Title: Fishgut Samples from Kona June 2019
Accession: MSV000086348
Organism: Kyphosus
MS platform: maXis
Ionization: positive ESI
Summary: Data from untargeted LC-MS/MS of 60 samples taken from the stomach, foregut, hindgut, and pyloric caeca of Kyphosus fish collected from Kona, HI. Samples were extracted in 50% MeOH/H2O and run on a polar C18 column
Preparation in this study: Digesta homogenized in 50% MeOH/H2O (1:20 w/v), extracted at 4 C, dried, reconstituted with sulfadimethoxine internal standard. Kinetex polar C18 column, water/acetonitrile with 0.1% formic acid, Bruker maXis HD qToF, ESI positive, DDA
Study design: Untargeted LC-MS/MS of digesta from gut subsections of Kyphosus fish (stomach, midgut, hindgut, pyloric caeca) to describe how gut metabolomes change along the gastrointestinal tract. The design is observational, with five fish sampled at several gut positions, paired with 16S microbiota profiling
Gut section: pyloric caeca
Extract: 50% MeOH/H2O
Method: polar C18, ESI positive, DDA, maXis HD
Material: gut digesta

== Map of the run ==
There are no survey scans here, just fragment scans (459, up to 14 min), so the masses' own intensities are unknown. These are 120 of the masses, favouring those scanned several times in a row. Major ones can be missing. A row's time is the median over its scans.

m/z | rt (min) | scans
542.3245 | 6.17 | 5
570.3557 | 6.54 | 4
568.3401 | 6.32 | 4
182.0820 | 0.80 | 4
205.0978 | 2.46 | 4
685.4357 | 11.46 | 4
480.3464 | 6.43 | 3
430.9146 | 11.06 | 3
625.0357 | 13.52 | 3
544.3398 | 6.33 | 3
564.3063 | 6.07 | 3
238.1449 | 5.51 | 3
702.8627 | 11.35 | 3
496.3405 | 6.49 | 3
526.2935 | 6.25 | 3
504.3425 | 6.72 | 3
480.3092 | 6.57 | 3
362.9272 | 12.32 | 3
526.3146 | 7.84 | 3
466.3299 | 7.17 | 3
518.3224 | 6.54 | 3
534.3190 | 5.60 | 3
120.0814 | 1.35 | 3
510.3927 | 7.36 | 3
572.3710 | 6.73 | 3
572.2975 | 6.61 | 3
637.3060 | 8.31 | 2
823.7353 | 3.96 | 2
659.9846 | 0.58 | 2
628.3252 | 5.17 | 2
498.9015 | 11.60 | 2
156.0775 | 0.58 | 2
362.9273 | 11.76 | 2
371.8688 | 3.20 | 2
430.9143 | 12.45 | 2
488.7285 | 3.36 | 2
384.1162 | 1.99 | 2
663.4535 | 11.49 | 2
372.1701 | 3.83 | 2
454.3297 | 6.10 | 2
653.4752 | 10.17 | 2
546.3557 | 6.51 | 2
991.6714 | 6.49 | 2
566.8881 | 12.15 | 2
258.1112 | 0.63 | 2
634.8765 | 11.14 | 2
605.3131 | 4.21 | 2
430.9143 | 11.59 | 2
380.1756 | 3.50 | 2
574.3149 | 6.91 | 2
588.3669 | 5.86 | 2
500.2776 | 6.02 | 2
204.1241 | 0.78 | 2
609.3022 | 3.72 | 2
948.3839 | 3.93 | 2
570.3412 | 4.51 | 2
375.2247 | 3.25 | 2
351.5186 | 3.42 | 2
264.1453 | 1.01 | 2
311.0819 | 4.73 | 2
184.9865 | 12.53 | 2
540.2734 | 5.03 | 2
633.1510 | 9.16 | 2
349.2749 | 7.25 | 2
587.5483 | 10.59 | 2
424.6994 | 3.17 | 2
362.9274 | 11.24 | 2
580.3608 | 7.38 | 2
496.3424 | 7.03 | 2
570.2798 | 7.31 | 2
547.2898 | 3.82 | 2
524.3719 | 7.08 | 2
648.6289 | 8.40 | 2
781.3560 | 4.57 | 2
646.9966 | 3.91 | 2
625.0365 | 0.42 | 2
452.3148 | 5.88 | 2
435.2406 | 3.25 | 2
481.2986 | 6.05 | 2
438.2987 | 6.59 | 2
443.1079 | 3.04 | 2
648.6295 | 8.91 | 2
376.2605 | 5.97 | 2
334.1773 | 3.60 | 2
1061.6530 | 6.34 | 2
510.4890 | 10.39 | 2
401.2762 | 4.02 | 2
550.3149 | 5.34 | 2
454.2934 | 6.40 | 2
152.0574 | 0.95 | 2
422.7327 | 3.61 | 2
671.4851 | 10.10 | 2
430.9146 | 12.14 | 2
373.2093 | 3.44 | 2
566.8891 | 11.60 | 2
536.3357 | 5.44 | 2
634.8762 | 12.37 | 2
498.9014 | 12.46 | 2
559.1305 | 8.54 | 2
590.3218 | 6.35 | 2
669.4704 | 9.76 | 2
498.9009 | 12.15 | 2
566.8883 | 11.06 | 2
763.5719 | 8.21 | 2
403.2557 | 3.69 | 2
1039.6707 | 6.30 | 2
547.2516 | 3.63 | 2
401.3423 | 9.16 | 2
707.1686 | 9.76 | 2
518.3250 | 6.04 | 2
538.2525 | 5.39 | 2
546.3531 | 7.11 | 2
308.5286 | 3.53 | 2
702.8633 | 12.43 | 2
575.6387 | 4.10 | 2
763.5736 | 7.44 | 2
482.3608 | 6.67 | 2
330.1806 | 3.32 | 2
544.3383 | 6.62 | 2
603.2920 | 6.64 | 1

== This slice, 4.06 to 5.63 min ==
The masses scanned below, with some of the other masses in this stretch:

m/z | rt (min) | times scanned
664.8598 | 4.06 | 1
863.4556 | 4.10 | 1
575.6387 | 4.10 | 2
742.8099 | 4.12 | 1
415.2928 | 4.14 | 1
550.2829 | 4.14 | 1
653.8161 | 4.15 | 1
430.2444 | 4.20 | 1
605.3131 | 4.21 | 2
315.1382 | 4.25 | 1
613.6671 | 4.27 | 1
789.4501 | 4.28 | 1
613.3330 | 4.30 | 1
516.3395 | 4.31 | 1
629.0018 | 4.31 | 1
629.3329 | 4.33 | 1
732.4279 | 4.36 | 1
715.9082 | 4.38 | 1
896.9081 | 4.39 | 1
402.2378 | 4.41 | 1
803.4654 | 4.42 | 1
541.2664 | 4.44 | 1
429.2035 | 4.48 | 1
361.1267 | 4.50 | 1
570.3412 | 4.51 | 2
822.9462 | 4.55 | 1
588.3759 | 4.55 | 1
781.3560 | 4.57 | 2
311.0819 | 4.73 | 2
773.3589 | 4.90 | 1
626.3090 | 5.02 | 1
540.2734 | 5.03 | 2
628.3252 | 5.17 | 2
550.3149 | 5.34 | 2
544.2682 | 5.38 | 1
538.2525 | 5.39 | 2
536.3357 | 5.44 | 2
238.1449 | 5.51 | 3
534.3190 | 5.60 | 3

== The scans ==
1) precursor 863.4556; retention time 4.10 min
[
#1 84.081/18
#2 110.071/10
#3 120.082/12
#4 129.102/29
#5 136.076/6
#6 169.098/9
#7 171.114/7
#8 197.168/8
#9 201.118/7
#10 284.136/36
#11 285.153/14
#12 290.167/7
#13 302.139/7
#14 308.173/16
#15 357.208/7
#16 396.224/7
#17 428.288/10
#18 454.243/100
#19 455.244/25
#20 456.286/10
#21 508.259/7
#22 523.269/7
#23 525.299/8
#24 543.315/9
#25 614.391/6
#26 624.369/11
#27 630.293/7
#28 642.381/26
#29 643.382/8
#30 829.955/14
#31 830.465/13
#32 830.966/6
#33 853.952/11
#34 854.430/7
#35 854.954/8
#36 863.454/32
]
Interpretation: Low-mass fragments fit 110.071 C5H8N3+, 84.081 C5H10N+. Often a marker: 84.081 (lysine or pipecolate immonium); isomers are possible. Formula: undetermined. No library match.

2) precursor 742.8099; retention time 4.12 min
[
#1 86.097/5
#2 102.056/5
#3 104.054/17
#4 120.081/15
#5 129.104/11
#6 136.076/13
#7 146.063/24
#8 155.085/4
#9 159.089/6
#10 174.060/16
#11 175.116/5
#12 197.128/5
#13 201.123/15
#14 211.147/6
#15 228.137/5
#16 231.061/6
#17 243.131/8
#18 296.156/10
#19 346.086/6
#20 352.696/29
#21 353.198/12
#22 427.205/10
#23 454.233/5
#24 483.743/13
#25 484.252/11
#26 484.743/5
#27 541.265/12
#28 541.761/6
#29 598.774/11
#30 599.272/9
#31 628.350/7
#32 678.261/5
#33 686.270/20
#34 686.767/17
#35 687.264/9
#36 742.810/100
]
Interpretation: Low-mass fragments fit 120.081 C8H10N+, 102.056 C4H8NO2+, 86.097 C5H12N+. Often a marker: 120.081 (phenylalanine immonium), 86.097 (leucine or isoleucine immonium); isomers are possible. Formula: undetermined. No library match.

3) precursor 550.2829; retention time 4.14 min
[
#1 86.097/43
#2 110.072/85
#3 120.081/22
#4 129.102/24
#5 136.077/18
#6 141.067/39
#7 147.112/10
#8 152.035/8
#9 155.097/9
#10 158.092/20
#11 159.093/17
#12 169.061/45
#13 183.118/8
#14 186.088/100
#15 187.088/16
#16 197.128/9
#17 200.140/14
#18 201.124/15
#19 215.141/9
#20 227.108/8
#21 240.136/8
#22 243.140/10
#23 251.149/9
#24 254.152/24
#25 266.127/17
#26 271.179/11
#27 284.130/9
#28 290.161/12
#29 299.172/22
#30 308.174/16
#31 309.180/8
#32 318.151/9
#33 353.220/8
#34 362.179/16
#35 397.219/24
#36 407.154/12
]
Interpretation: Low-mass fragments fit 169.061 C7H9N2O3+, 159.093 C10H11N2+, 136.077 C8H10NO+, 120.081 C8H10N+, 110.072 C5H8N3+, 86.097 C5H12N+. Often a marker: 159.093 (tryptophan immonium), 136.077 (tyrosine immonium), 120.081 (phenylalanine immonium); isomers are possible. Formula: undetermined. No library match.

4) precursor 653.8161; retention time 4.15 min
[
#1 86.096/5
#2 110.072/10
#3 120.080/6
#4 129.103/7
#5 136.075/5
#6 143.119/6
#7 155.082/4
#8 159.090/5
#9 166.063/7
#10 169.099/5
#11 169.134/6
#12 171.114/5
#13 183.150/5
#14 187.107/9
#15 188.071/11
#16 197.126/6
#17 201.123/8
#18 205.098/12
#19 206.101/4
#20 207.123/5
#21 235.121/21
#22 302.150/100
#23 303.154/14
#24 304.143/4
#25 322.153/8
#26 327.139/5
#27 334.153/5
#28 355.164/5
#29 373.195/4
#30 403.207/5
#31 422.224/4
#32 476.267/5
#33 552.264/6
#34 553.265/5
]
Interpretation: Low-mass fragments fit 143.119 C7H15N2O+, 129.103 C6H13N2O+, 110.072 C5H8N3+, 86.096 C5H12N+. Formula: undetermined. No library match.

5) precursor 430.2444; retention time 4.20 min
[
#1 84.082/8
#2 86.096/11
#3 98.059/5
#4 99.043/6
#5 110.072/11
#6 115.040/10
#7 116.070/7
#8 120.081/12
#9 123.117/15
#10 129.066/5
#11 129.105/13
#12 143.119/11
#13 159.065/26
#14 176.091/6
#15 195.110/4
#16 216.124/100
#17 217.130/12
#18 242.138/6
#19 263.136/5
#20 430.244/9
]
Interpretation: Low-mass fragments fit 143.119 C7H15N2O+, 129.066 C5H9N2O2+, 123.117 C9H15+, 120.081 C8H10N+, 115.040 C5H7O3+, 110.072 C5H8N3+, 86.096 C5H12N+, 84.082 C5H10N+. Formula: undetermined. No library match.

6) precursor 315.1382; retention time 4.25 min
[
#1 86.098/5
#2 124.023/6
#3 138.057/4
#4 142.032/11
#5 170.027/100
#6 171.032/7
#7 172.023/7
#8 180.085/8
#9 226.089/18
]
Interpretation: Candidate ion formulas, none certain: C14H23N2O4S+ 0.12. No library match.

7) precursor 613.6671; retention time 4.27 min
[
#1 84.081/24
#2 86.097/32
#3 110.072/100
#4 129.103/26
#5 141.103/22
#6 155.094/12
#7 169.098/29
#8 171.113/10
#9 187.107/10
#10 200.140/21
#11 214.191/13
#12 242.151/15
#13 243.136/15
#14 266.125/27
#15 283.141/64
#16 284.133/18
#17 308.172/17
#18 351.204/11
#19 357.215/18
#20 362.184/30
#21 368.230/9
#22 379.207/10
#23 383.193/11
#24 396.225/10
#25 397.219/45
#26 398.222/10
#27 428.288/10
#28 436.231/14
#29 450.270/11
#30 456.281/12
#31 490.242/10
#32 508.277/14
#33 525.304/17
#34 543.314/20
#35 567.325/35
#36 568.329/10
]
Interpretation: Low-mass fragments fit 86.097 C5H12N+, 84.081 C5H10N+. Often a marker: 86.097 (leucine or isoleucine immonium), 84.081 (lysine or pipecolate immonium); isomers are possible. Formula: undetermined. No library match.

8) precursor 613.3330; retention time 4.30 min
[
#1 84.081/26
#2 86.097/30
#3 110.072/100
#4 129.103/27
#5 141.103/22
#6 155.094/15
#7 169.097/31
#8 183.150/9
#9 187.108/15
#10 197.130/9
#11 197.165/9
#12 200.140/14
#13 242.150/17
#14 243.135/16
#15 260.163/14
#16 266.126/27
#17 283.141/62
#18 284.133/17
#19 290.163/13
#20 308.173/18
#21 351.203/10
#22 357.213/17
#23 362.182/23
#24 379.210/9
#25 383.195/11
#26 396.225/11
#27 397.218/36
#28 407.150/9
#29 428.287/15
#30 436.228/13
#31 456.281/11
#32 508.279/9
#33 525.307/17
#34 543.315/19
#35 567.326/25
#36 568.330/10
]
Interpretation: Low-mass fragments fit 141.103 C7H13N2O+, 129.103 C6H13N2O+, 110.072 C5H8N3+, 86.097 C5H12N+, 84.081 C5H10N+. Often a marker: 110.072 (histidine immonium), 86.097 (leucine or isoleucine immonium), 84.081 (lysine or pipecolate immonium); isomers are possible. Formula: undetermined. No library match.

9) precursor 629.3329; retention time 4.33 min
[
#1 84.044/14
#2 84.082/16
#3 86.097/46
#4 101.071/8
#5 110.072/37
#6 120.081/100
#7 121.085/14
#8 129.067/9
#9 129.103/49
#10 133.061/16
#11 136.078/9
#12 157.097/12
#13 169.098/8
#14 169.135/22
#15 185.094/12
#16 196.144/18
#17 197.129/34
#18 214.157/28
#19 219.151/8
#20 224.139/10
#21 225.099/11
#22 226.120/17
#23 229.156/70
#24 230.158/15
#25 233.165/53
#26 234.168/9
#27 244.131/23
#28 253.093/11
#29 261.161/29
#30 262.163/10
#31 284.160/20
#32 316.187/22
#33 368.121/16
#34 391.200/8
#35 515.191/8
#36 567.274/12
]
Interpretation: Low-mass fragments fit 169.135 C9H17N2O+, 129.103 C6H13N2O+, 120.081 C8H10N+, 101.071 C4H9N2O+, 86.097 C5H12N+, 84.082 C5H10N+, 84.044 C4H6NO+. Often a marker: 120.081 (phenylalanine immonium), 86.097 (leucine or isoleucine immonium), 84.082 (lysine or pipecolate immonium); isomers are possible. Formula: undetermined. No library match.

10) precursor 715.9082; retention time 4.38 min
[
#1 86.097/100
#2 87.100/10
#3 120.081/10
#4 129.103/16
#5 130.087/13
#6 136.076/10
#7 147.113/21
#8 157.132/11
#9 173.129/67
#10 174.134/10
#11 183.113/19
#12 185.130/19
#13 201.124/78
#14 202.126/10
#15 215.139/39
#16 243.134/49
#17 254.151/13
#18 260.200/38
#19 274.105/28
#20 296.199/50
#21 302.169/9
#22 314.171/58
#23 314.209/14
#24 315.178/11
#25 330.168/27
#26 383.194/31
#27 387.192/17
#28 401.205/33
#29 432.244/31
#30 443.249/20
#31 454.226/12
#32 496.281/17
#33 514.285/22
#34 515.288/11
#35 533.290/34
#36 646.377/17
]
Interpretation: Low-mass fragments fit 147.113 C6H15N2O2+, 120.081 C8H10N+, 86.097 C5H12N+. Often a marker: 86.097 (leucine or isoleucine immonium); isomers are possible. Formula: undetermined. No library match.

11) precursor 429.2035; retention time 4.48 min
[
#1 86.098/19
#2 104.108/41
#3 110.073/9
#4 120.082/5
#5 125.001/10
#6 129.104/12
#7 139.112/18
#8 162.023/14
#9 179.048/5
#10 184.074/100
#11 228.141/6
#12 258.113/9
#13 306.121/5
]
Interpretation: Low-mass fragments fit 129.104 C6H13N2O+, 120.082 C8H10N+, 104.108 C5H14NO+. Often a marker: 104.108 (choline); isomers are possible. Candidate ion formulas, none certain: C19H30N6NaO2S+ 0.11. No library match.

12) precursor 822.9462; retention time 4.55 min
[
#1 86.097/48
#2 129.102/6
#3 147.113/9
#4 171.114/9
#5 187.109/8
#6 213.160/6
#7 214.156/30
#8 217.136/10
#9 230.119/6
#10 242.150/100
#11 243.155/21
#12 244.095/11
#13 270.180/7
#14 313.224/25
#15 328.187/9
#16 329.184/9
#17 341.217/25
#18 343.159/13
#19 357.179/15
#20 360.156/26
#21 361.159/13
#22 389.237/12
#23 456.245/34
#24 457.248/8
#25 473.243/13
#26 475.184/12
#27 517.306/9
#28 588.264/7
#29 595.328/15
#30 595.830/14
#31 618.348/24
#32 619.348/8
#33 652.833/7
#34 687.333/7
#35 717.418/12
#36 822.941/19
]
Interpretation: Low-mass fragments fit 147.113 C6H15N2O2+, 86.097 C5H12N+. Formula: undetermined. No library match.

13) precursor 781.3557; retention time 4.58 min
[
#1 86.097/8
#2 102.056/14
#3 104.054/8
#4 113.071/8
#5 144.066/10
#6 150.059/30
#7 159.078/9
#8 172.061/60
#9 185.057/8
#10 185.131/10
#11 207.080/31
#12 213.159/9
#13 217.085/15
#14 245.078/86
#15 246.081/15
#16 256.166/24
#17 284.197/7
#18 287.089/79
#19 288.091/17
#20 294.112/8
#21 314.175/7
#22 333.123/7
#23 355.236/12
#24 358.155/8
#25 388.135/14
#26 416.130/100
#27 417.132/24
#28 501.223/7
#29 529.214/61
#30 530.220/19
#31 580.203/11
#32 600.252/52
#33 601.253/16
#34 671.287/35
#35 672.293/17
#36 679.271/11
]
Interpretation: Low-mass fragments fit 144.066 C6H10NO3+, 113.071 C5H9N2O+, 102.056 C4H8NO2+, 86.097 C5H12N+. Formula: undetermined. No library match.

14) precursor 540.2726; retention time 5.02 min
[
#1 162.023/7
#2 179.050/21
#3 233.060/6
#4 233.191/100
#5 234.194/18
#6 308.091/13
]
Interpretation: Best ion formula, uncertain: C26H42N3O7S+. Likely class: Carboxylic acids and derivatives.
Peak formulas, by exact mass:
  162.023: C5H8NO3S+
  233.191: C16H25O+

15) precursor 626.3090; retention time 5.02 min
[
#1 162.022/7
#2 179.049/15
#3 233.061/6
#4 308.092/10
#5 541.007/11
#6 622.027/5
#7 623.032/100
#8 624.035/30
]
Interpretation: Best ion formula, uncertain: C30H48N3O9S+. Some main peaks are unassigned, so the spectrum may be mixed.

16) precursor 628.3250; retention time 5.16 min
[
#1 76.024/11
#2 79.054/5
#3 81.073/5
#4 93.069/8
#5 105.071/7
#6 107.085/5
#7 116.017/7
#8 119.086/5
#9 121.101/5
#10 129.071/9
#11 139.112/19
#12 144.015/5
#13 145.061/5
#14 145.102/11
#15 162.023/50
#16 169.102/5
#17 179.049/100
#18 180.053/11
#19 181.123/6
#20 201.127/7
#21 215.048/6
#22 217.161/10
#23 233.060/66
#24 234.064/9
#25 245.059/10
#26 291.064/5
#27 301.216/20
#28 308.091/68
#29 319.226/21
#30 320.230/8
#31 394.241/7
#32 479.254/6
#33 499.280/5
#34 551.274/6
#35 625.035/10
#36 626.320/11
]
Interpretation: Low-mass fragments fit 169.102 C13H13+, 145.102 C11H13+, 121.101 C9H13+, 119.086 C9H11+, 105.071 C8H9+, 93.069 C7H9+. Formula: undetermined. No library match.

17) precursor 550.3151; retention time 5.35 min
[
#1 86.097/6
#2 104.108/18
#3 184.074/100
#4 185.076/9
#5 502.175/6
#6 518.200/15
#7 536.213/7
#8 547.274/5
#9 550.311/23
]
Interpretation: Low-mass fragments fit 104.108 C5H14NO+, 86.097 C5H12N+. Often a marker: 104.108 (choline); isomers are possible. Formula: undetermined. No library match.

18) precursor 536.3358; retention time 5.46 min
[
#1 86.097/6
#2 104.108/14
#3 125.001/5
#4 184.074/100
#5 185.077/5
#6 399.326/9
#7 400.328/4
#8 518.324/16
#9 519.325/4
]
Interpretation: Ion C26H51NO8P+, likely [M+H]+ of C26H50NO8P; structure open. Likely class: Glycerophospholipids.
Peak formulas, by exact mass:
  86.097: C5H12N+
  104.108: C5H14NO+
  125.001: C2H6O4P+
  184.074: C5H15NO4P+

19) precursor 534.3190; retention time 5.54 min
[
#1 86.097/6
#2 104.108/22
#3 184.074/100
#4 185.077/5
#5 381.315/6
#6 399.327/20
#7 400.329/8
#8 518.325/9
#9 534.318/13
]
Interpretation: Tentatively the lipid PC 18:2 (C26H48NO8P, [M+H]+).
Peak formulas, by exact mass:
  86.097: C5H12N+
  104.108: C5H14NO+
  184.074: C5H15NO4P+
  381.315: C20H46O4P+
  534.318: C26H49NO8P+ (precursor)

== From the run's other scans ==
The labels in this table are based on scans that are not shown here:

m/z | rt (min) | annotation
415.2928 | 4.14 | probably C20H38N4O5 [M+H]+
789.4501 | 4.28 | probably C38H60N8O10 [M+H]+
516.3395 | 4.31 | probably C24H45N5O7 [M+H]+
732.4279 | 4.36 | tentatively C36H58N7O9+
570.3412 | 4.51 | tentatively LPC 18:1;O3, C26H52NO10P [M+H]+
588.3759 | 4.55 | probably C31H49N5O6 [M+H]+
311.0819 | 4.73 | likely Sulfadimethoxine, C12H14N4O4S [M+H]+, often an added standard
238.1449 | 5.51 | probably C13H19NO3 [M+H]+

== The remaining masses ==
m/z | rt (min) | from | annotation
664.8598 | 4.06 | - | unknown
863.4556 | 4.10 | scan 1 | unknown
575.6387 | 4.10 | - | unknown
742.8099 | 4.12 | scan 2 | unknown
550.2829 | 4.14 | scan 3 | unknown
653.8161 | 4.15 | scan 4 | unknown
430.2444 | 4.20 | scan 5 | unknown
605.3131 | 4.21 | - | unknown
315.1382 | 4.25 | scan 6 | unknown
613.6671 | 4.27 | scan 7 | unknown
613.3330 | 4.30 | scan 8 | unknown
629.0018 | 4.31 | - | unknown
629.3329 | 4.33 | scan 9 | unknown
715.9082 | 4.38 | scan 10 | unknown
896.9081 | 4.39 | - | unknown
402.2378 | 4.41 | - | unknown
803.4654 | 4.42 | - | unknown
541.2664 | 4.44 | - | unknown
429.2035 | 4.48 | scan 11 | unknown
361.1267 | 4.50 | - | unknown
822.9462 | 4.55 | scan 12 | unknown
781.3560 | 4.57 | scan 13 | unknown
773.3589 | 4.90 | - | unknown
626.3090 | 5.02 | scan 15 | tentatively C30H48N3O9S+ (the spectrum may be mixed)
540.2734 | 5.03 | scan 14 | tentatively C26H42N3O7S+
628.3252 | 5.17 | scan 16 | unknown
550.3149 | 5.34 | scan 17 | unknown
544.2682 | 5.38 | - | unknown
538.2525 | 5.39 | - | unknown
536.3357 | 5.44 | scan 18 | probably C26H50NO8P [M+H]+
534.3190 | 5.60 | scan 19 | tentatively PC 18:2, C26H48NO8P [M+H]+